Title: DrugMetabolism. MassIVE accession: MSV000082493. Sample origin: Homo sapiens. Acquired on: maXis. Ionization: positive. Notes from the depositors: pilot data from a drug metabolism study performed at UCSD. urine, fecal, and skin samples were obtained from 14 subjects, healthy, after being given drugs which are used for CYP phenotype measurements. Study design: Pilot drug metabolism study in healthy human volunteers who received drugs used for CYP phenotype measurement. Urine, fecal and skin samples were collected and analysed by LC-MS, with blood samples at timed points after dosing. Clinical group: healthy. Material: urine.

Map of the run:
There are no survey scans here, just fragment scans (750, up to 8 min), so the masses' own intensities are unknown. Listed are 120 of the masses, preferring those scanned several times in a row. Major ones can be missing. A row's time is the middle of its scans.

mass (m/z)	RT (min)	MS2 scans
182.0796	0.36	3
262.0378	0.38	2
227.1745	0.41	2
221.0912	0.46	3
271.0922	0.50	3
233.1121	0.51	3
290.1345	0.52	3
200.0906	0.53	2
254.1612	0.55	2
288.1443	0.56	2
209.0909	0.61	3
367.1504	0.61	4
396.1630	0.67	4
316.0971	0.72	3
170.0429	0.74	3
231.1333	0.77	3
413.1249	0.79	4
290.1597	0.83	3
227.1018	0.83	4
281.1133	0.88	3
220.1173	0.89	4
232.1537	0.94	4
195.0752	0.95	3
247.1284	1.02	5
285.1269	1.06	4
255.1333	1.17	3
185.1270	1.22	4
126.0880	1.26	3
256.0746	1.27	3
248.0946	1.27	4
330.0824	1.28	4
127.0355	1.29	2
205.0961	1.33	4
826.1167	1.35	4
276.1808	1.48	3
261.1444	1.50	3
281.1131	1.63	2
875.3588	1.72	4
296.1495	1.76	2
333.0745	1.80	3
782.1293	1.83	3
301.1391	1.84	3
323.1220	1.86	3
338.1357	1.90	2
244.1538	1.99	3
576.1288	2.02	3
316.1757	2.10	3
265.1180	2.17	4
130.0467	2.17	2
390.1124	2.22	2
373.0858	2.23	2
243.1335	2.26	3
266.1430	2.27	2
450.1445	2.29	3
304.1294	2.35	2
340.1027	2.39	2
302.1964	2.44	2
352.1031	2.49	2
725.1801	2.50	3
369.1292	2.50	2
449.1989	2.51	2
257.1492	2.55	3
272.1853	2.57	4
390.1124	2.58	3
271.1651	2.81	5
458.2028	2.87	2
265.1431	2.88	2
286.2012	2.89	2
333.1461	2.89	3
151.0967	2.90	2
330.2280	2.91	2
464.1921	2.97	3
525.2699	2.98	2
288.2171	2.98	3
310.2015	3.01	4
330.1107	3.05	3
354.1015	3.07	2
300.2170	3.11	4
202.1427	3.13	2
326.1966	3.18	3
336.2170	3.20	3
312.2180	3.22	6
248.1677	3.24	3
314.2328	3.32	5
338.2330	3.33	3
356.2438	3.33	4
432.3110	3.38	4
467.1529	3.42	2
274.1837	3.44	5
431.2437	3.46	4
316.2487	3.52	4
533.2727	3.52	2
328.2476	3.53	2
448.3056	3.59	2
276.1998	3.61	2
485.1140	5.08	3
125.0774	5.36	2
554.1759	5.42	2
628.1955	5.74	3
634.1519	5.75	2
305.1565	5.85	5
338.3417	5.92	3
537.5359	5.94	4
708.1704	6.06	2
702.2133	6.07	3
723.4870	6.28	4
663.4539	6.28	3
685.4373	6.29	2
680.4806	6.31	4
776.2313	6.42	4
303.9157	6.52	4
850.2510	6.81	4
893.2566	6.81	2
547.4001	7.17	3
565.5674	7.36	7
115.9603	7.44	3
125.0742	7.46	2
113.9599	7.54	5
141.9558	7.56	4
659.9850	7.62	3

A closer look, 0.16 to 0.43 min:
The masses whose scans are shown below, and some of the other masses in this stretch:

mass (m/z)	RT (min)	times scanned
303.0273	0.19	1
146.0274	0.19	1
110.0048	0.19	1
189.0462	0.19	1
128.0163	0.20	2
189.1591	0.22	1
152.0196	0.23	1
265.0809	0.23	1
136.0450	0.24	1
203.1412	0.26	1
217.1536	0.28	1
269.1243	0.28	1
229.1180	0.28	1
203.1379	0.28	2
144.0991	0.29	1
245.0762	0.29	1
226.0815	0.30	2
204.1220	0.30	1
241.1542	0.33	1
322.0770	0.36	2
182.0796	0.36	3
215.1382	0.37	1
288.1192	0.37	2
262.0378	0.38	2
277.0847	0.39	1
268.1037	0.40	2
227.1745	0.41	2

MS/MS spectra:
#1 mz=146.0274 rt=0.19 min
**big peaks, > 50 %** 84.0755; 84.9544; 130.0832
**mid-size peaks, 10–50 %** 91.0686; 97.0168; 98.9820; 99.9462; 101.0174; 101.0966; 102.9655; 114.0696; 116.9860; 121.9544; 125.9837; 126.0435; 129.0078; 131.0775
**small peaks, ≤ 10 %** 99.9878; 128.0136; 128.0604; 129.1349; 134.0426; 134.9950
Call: Tentative composition C5H8NO2S+. Another ion of the same compound would help confirm this. Much of the strong signal is not assigned to this ion.

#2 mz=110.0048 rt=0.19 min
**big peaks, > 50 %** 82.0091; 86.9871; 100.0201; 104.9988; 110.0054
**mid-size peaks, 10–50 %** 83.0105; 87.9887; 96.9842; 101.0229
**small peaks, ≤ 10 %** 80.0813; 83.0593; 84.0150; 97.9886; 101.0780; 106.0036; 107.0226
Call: Tentative composition C5H4NS+. Another ion of the same compound would help confirm this. Much of the strong signal is not assigned to this ion.

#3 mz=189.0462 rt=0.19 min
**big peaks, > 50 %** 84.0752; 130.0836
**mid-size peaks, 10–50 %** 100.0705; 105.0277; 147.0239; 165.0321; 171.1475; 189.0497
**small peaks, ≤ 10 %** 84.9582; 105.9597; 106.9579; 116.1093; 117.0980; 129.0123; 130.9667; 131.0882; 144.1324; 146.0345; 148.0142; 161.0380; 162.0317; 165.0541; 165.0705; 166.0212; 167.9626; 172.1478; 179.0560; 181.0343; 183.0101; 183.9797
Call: Likely magnesium adduct ion: MgC3H9N4O4+. A better scan would help confirm this. (p = 0.68)

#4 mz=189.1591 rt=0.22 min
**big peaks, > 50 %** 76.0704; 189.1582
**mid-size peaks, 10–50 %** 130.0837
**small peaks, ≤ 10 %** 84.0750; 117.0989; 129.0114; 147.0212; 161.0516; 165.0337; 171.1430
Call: Ion formula C9H21N2O2+; adduct and structure open. A better scan would help confirm this. Much of the strong signal is not assigned to this ion.

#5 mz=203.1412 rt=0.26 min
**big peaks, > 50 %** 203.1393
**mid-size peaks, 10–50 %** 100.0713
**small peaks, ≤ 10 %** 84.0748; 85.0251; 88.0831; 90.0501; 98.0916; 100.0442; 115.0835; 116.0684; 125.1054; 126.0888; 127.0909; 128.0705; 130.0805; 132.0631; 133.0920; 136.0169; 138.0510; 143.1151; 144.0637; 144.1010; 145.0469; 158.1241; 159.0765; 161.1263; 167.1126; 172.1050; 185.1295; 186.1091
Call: Tentative composition C9H19N2O3+. A better scan would help confirm this.

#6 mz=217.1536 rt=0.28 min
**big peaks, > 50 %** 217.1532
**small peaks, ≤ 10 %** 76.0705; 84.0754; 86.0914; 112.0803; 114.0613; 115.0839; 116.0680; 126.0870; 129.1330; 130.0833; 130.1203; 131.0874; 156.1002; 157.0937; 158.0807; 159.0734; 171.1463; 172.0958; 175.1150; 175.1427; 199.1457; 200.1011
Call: Mass differences fit C2H2O to 175.1427, CH2O2 to 171.1463, C3H9N to 158.0807.

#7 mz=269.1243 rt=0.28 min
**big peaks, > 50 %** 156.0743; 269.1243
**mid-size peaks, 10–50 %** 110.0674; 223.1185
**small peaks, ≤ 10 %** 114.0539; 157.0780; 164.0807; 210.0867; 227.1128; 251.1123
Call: [M+H]+ of C11H16N4O4: N-Acetyl-L-carnosine, CC(=O)NCCC(=O)NC(Cc1cnc[nH]1)C(=O)O.

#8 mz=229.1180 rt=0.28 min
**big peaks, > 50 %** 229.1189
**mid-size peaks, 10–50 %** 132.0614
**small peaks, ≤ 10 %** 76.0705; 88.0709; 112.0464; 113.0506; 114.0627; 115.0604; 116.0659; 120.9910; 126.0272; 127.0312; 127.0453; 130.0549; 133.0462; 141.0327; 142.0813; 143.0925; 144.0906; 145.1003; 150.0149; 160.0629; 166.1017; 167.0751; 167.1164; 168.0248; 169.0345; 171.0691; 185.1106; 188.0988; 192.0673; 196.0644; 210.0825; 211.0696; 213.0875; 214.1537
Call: Tentative composition C10H17N2O4+. This spectrum alone may not be enough to confirm it.

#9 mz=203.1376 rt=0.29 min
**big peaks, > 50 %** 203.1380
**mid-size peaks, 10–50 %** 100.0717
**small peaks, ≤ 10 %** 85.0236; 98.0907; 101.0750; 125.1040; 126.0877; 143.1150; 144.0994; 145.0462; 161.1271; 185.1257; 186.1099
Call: Likely formula C9H18N2O3 ([M+H]+, ion C9H19N2O3+).

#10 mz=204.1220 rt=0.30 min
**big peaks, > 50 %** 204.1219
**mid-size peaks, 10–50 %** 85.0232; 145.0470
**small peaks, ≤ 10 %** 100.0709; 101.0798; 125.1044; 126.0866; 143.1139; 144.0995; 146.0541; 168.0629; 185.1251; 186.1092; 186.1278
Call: Ion formula C9H18NO4+; adduct and structure open.

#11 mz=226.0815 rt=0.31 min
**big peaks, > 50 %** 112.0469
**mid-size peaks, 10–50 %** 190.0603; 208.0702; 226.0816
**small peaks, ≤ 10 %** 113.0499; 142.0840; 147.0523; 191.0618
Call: Ion formula C9H12N3O4+; adduct and structure open. A better scan would help confirm this.

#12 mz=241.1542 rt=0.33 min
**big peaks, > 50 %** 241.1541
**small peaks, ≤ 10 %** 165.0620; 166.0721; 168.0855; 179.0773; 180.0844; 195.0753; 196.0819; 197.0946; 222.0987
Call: Tentative composition C12H21N2O3+.

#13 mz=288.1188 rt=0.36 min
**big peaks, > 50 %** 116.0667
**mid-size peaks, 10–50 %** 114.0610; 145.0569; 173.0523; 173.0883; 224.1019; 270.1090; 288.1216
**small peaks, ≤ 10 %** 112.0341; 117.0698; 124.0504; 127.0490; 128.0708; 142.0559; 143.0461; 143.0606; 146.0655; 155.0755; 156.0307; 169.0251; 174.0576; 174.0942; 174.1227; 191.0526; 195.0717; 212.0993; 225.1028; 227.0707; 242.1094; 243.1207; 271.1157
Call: Tentative composition C11H18N3O6+. A better scan would help confirm this.

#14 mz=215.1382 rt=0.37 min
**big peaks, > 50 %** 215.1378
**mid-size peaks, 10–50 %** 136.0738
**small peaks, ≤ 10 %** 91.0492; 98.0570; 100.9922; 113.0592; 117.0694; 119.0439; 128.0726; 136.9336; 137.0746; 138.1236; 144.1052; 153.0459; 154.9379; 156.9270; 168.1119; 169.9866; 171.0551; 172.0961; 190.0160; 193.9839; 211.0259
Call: Formula candidates: C10H19N2O3+, score 0.08.

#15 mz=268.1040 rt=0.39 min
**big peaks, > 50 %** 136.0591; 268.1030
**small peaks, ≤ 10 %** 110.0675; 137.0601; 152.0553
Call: [M+H]+ of C10H13N5O4, probably Adenosine, Nc1ncnc2c1ncn2C1OC(CO)C(O)C1O. (p = 0.90). Class: Purine nucleosides.
Fragment ions: 268.1030 precursor; 136.0591 C4H10NO4+ loss of C6H4N4
Structure candidates for C10H13N5O4 [M+H]+, most likely first: Adenosine, Nc1ncnc2c1ncn2C1OC(CO)C(O)C1O: 0.90; not listed: 0.10

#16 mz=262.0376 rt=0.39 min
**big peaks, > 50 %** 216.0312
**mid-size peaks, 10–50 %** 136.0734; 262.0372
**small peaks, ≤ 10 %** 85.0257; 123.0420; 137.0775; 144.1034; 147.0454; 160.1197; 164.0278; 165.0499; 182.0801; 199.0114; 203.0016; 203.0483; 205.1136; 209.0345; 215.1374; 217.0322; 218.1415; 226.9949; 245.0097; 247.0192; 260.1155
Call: [M+H]+ of C9H11NO6S, probably tyrosine O-sulfate, NC(Cc1ccc(OS(=O)(=O)O)cc1)C(=O)O. (p = 0.71). Class: Carboxylic acids and derivatives.
Fragment ions: 262.0372 precursor; 216.0312 C8H10NO4S+ loss of CH2O2; 203.0016 C7H7O5S+ loss of C2H5NO; 147.0454 C6H11O2S+ loss of C3HNO4; 136.0734 C8H10NO+ tyrosine immonium
Structure candidates for C9H11NO6S [M+H]+, most likely first: tyrosine O-sulfate, NC(Cc1ccc(OS(=O)(=O)O)cc1)C(=O)O: 0.71; not listed: 0.29

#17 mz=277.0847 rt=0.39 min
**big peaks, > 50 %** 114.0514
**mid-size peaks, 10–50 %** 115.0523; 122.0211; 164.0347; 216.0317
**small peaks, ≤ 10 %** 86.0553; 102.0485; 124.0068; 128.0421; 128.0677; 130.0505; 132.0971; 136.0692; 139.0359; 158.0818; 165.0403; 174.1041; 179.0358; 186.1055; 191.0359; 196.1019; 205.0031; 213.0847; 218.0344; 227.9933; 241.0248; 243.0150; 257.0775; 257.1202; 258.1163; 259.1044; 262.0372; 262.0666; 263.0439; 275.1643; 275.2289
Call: Tentative composition C10H17N2O5S+. A better scan would help confirm this.

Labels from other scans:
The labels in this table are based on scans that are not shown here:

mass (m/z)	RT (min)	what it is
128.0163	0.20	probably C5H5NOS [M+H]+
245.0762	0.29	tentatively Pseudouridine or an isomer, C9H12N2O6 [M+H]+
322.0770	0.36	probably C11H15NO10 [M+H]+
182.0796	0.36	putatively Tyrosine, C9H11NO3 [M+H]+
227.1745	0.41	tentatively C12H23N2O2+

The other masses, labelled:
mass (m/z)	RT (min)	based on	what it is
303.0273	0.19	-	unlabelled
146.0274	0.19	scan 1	tentatively C5H8NO2S+ (the spectrum may be mixed)
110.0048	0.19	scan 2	tentatively C5H4NS+ (the spectrum may be mixed)
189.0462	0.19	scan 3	probably a magnesium adduct ion
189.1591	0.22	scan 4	probably C9H21N2O2+ (the spectrum may be mixed)
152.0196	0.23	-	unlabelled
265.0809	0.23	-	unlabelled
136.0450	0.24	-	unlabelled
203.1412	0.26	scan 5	tentatively C9H19N2O3+
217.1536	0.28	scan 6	unlabelled
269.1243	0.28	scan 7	likely N-Acetyl-L-carnosine, C11H16N4O4 [M+H]+
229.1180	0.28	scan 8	tentatively C10H17N2O4+
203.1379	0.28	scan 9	probably C9H18N2O3 [M+H]+
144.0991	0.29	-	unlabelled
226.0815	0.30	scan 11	probably C9H12N3O4+
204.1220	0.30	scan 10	probably C9H18NO4+
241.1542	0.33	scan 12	tentatively C12H21N2O3+
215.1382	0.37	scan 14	unlabelled
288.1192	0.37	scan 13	tentatively C11H18N3O6+
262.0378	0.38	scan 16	likely tyrosine O-sulfate, C9H11NO6S [M+H]+
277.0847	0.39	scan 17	tentatively C10H17N2O5S+
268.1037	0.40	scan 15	likely Adenosine, C10H13N5O4 [M+H]+